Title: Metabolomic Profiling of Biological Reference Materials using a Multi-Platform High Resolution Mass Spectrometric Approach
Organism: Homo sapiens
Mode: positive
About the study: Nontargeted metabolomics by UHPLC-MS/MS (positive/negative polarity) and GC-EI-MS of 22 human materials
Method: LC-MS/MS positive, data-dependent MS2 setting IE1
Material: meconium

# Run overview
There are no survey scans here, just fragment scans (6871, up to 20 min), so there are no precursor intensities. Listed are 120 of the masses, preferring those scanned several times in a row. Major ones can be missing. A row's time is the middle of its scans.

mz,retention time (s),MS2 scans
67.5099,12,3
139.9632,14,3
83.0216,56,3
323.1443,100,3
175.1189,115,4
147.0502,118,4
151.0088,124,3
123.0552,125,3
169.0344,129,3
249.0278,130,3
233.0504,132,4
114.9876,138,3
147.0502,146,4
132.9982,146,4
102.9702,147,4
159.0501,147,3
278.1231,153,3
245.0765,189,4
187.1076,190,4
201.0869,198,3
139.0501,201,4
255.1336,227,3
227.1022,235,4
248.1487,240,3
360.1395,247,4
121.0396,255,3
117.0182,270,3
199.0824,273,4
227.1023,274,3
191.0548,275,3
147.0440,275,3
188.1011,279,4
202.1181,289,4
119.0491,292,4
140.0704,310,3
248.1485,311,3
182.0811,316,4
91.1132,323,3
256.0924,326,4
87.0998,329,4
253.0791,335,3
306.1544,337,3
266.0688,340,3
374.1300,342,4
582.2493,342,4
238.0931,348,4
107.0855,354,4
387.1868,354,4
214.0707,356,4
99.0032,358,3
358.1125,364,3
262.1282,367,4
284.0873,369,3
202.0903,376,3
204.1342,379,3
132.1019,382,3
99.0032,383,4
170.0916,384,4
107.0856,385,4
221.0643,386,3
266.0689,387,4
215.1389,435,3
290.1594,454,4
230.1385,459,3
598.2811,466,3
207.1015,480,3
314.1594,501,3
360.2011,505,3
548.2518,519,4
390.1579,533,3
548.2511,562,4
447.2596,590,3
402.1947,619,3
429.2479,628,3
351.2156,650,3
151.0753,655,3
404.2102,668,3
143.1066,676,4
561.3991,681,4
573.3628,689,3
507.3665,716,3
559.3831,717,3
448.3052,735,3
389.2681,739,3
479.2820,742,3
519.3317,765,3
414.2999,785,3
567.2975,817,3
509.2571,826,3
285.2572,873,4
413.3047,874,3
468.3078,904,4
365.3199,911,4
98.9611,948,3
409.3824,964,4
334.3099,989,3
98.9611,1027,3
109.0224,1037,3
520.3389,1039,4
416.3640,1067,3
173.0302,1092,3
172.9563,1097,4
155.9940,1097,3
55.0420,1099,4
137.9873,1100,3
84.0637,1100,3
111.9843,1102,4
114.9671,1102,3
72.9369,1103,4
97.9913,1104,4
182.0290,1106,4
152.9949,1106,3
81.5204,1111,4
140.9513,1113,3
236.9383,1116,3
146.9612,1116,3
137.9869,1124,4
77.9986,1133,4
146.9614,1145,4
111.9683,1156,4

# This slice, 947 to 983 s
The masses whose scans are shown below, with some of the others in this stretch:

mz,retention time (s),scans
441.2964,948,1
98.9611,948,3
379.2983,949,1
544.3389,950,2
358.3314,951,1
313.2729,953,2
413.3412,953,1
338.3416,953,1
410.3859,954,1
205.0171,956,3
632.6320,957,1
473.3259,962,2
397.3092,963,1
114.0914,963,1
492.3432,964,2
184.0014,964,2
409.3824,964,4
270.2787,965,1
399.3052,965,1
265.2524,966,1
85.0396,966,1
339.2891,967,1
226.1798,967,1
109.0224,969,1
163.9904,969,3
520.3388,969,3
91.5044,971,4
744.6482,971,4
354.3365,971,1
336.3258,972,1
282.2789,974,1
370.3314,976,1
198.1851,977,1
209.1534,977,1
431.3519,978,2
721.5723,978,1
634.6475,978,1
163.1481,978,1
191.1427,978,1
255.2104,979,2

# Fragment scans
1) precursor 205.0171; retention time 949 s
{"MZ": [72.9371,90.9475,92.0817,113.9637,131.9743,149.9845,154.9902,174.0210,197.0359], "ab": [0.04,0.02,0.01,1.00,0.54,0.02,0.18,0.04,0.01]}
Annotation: Likely inorganic or metal-containing ion.

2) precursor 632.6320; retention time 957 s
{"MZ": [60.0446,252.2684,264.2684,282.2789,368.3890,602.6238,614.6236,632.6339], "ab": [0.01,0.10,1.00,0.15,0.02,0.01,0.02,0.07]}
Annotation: The fragments point to ceramide: Cer 18:1;O2/24:0, C42H83NO3, [M+H-H2O]+.
Annotated peaks:
252.2684 = C17H34N+
264.2684 = C18H34N+
282.2789 = C18H36NO+
632.6339 = precursor

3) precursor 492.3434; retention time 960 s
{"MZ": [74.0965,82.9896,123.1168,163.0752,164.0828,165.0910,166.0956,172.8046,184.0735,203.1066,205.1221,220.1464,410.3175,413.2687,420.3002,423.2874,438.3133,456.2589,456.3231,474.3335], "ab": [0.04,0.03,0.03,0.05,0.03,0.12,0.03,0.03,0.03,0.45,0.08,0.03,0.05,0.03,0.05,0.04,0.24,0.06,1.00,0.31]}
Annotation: Ion formula probably C27H46N3O5+.
Annotated peaks:
163.0752 = C10H11O2+
165.0910 = C10H13O2+
203.1066 = C13H15O2+
205.1221 = C13H17O2+
410.3175 = C26H40N3O+
420.3002 = C27H38N3O+
456.3231 = C27H42N3O3+ loss of 2 H2O
474.3335 = C27H44N3O4+ loss of H2O

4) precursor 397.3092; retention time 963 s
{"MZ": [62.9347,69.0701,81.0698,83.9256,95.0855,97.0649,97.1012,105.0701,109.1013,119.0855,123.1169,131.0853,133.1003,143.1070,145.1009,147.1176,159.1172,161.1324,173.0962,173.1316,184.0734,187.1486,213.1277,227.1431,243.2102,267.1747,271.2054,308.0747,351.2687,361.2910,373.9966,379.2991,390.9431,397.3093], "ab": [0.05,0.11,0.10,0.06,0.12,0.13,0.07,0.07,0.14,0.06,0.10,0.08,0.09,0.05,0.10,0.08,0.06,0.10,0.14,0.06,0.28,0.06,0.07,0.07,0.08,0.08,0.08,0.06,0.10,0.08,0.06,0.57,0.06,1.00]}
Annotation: Losses from the precursor: H2O to 379.2991, C2H6O to 351.2687. By mass alone: 161.1324 C12H17+, 159.1172 C12H15+, 145.1009 C11H13+, 143.1070 C8H15O2+, 131.0853 C10H11+, 123.1169 C9H15+, 119.0855 C9H11+, 109.1013 C8H13+, 105.0701 C8H9+, 97.1012 C7H13+, 97.0649 C6H9O+, 95.0855 C7H11+, 81.0698 C6H9+, 69.0701 C5H9+.

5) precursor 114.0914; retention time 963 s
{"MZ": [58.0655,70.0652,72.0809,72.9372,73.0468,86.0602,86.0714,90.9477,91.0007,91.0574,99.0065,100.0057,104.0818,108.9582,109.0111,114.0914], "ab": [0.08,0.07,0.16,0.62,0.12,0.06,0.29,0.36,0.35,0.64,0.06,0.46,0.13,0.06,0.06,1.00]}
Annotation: The ion is C6H12NO+. This ion alone may not settle the call.

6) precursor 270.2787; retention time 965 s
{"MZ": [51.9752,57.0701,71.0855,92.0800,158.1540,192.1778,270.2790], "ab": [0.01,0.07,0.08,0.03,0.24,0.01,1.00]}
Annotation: Ion C17H36NO+, likely [M+H]+ of C17H35NO; structure open.
Structure candidates for C17H35NO [M+H]+, most likely first:
N,N-bis(2-ethylhexyl)formamide, CCCCC(CC)CN(C=O)CC(CC)CCCC, p=0.28
N,N-dioctylformamide, CCCCCCCCN(C=O)CCCCCCCC, p=0.06
N-octylnonanamide, CCCCCCCCNC(=O)CCCCCCCC, p=0.04
not listed, p=0.62
Annotated peaks:
57.0701 = C4H9+
71.0855 = C5H11+
158.1540 = C9H20NO+
270.2790 = precursor

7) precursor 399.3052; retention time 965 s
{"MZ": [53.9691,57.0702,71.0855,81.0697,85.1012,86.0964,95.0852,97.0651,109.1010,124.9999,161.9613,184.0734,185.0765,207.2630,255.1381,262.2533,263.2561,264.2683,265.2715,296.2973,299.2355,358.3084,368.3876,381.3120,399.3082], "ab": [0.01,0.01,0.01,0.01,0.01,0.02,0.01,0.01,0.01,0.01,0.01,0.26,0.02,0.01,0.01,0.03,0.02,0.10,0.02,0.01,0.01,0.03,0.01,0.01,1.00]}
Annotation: By mass alone: 95.0852 C7H11+, 86.0964 C5H12N+, 71.0855 C5H11+, 57.0702 C4H9+.

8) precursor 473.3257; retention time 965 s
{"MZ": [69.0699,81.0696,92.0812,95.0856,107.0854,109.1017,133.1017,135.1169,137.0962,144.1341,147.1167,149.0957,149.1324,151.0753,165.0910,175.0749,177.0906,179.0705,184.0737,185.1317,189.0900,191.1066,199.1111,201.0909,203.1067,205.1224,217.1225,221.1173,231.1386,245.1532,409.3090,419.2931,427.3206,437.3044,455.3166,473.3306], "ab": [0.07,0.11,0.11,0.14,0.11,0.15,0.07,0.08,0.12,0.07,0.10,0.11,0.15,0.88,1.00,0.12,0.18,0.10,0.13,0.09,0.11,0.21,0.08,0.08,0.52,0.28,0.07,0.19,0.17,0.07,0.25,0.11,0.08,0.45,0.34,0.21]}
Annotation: The ion is C29H45O5+.
Annotated peaks:
69.0699 = C5H9+
81.0696 = C6H9+
95.0856 = C7H11+
107.0854 = C8H11+
109.1017 = C8H13+
133.1017 = C10H13+
135.1169 = C10H15+
137.0962 = C9H13O+
147.1167 = C11H15+
149.0957 = C10H13O+
149.1324 = C11H17+
151.0753 = C9H11O2+
165.0910 = C10H13O2+
175.0749 = C11H11O2+
177.0906 = C11H13O2+
179.0705 = C10H11O3+
185.1317 = C14H17+
189.0900 = C12H13O2+
191.1066 = C12H15O2+
199.1111 = C14H15O+
201.0909 = C13H13O2+
203.1067 = C13H15O2+
205.1224 = C13H17O2+
217.1225 = C14H17O2+
221.1173 = C13H17O3+
231.1386 = C15H19O2+
245.1532 = C16H21O2+
409.3090 = C28H41O2+ loss of CH2O2 + H2O
419.2931 = C29H39O2+ loss of 3 H2O
427.3206 = C28H43O3+ loss of CH2O2
437.3044 = C29H41O3+ loss of 2 H2O
455.3166 = C29H43O4+ loss of H2O
473.3306 = precursor

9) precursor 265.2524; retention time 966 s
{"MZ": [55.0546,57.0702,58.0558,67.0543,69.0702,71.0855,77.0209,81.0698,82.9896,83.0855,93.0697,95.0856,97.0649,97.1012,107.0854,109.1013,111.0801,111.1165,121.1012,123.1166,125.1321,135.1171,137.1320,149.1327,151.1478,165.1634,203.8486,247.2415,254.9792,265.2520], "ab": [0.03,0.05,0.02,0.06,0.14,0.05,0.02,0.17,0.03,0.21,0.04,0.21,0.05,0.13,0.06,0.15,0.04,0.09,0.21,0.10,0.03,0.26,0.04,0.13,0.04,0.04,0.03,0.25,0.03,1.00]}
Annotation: The ion is C18H33O+. May be an in-source fragment.
Annotated peaks:
55.0546 = C4H7+
57.0702 = C4H9+
67.0543 = C5H7+
69.0702 = C5H9+
71.0855 = C5H11+
81.0698 = C6H9+
83.0855 = C6H11+
93.0697 = C7H9+
95.0856 = C7H11+
97.0649 = C6H9O+
97.1012 = C7H13+
107.0854 = C8H11+
109.1013 = C8H13+
111.0801 = C7H11O+
111.1165 = C8H15+
121.1012 = C9H13+
123.1166 = C9H15+
125.1321 = C9H17+
135.1171 = C10H15+
137.1320 = C10H17+
149.1327 = C11H17+
151.1478 = C11H19+
165.1634 = C12H21+
247.2415 = C18H31+ loss of H2O
265.2520 = precursor

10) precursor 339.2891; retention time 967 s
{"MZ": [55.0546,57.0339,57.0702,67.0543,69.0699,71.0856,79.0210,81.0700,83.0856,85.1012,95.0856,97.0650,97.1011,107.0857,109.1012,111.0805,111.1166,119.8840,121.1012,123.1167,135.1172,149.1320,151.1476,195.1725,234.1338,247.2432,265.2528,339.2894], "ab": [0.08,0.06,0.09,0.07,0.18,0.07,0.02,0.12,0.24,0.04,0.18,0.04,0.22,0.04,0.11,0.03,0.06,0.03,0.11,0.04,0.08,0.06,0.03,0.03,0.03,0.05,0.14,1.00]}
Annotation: Ion C21H39O3+, likely [M+H-H2O]+ of C21H40O4; structure open. Likely class: Glycerolipids.
Annotated peaks:
55.0546 = C4H7+
57.0339 = C3H5O+
57.0702 = C4H9+
67.0543 = C5H7+
69.0699 = C5H9+
71.0856 = C5H11+
81.0700 = C6H9+
83.0856 = C6H11+
85.1012 = C6H13+
95.0856 = C7H11+
97.0650 = C6H9O+
97.1011 = C7H13+
107.0857 = C8H11+
109.1012 = C8H13+
111.0805 = C7H11O+
111.1166 = C8H15+
121.1012 = C9H13+
123.1167 = C9H15+
135.1172 = C10H15+
149.1320 = C11H17+
151.1476 = C11H19+
265.2528 = C18H33O+ loss of C3H6O2
339.2894 = precursor

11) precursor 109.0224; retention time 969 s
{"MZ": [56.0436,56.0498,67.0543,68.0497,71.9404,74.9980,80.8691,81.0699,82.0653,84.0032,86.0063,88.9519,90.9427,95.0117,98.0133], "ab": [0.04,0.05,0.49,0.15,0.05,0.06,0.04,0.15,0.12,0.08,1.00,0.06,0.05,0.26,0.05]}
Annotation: Unknown.

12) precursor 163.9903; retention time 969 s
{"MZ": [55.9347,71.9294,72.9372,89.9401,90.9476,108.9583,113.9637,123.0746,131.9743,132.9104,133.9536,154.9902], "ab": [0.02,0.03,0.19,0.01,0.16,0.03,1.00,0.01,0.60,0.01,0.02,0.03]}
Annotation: Likely inorganic or metal-containing ion.

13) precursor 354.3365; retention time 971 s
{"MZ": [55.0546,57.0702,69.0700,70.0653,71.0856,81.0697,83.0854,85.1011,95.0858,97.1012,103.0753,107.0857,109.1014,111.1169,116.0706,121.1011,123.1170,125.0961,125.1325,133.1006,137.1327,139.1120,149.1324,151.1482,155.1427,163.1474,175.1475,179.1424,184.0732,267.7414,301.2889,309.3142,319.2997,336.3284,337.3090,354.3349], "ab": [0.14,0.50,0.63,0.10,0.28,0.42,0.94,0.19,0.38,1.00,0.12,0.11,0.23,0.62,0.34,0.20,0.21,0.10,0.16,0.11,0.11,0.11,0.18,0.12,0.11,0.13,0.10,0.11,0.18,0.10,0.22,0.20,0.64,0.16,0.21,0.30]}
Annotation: Level 3: related to FA 22:1 amide, with +O (+15.9949 Da). Ion C22H44NO2+, neutral C22H43NO2. The formula is firmer than the structure.
Annotated peaks:
55.0546 = C4H7+
57.0702 = C4H9+
69.0700 = C5H9+
71.0856 = C5H11+
81.0697 = C6H9+
83.0854 = C6H11+
85.1011 = C6H13+
95.0858 = C7H11+
97.1012 = C7H13+
107.0857 = C8H11+
109.1014 = C8H13+
111.1169 = C8H15+
116.0706 = C5H10NO2+
121.1011 = C9H13+
123.1170 = C9H15+
125.0961 = C8H13O+
125.1325 = C9H17+
137.1327 = C10H17+
139.1120 = C9H15O+
149.1324 = C11H17+
163.1474 = C12H19+
179.1424 = C12H19O+
319.2997 = C22H39O+ loss of H2O + NH3
337.3090 = C22H41O2+ loss of NH3
354.3349 = precursor

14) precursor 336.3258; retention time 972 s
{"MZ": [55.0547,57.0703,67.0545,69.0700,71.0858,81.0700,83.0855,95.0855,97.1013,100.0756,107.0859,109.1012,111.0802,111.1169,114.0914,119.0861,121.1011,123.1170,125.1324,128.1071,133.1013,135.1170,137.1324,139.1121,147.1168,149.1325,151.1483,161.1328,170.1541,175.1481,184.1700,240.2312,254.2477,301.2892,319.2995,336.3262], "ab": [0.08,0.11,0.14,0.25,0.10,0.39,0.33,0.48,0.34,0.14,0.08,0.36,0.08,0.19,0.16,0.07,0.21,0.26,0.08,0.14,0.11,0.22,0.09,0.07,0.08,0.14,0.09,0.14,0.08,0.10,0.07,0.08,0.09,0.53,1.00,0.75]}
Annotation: The ion is C22H42NO+.
Annotated peaks:
55.0547 = C4H7+
57.0703 = C4H9+
67.0545 = C5H7+
69.0700 = C5H9+
71.0858 = C5H11+
81.0700 = C6H9+
83.0855 = C6H11+
95.0855 = C7H11+
97.1013 = C7H13+
100.0756 = C5H10NO+
107.0859 = C8H11+
109.1012 = C8H13+
111.0802 = C7H11O+
111.1169 = C8H15+
114.0914 = C6H12NO+
119.0861 = C9H11+
121.1011 = C9H13+
123.1170 = C9H15+
125.1324 = C9H17+
128.1071 = C7H14NO+
133.1013 = C10H13+
135.1170 = C10H15+
137.1324 = C10H17+
139.1121 = C9H15O+
147.1168 = C11H15+
149.1325 = C11H17+
151.1483 = C11H19+
161.1328 = C12H17+
170.1541 = C10H20NO+
175.1481 = C13H19+
184.1700 = C11H22NO+
240.2312 = C15H30NO+ loss of C7H12
254.2477 = C16H32NO+ loss of C6H10
301.2892 = C22H37+ loss of H2O + NH3
319.2995 = C22H39O+ loss of NH3
336.3262 = precursor

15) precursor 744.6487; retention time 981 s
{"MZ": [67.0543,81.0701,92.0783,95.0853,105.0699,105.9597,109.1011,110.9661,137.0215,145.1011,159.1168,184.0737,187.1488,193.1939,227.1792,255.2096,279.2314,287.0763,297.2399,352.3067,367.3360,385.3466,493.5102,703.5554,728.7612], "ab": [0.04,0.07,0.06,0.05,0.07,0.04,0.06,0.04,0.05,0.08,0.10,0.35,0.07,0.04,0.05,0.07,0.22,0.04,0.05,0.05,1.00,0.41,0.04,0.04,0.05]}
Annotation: By mass alone: 159.1168 C12H15+, 145.1011 C11H13+, 109.1011 C8H13+, 105.0699 C8H9+, 81.0701 C6H9+.

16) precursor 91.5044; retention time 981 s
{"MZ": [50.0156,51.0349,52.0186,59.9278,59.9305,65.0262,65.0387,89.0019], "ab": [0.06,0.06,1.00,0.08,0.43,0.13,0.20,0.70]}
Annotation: Unknown.

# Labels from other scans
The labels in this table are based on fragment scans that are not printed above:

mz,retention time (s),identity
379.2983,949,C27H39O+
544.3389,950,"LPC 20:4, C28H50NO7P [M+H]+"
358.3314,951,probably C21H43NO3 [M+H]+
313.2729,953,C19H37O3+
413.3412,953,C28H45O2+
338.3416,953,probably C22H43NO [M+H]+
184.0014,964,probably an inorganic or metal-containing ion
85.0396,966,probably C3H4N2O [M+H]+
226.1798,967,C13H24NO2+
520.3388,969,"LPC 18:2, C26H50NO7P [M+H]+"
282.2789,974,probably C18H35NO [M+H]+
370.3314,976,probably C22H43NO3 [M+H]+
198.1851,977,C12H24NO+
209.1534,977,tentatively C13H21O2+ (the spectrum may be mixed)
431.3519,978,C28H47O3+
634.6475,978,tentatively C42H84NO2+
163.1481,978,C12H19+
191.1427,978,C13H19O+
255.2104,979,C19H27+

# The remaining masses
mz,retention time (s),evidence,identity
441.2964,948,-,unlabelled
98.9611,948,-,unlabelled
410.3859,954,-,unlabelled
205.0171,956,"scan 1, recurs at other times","probably an inorganic or metal-containing ion (perhaps background, or a peak's tail)"
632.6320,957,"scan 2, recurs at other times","Cer 18:1;O2/24:0, C42H83NO3 [M+H-H2O]+ (perhaps background, or a peak's tail)"
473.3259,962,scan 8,C29H45O5+
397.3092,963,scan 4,unlabelled
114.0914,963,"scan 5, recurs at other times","probably C6H12NO+ (perhaps background, or a peak's tail)"
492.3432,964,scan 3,tentatively C27H46N3O5+
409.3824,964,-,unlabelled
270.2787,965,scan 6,probably C17H35NO [M+H]+
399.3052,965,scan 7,unlabelled
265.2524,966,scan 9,C18H33O+
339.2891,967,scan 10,probably C21H40O4 [M+H-H2O]+
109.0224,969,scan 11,unlabelled
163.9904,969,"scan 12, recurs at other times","probably an inorganic or metal-containing ion (perhaps background, or a peak's tail)"
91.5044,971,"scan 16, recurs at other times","unlabelled (perhaps background, or a peak's tail)"
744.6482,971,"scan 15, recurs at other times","unlabelled (perhaps background, or a peak's tail)"
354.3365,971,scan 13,C22H44NO2+
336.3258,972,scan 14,C22H42NO+
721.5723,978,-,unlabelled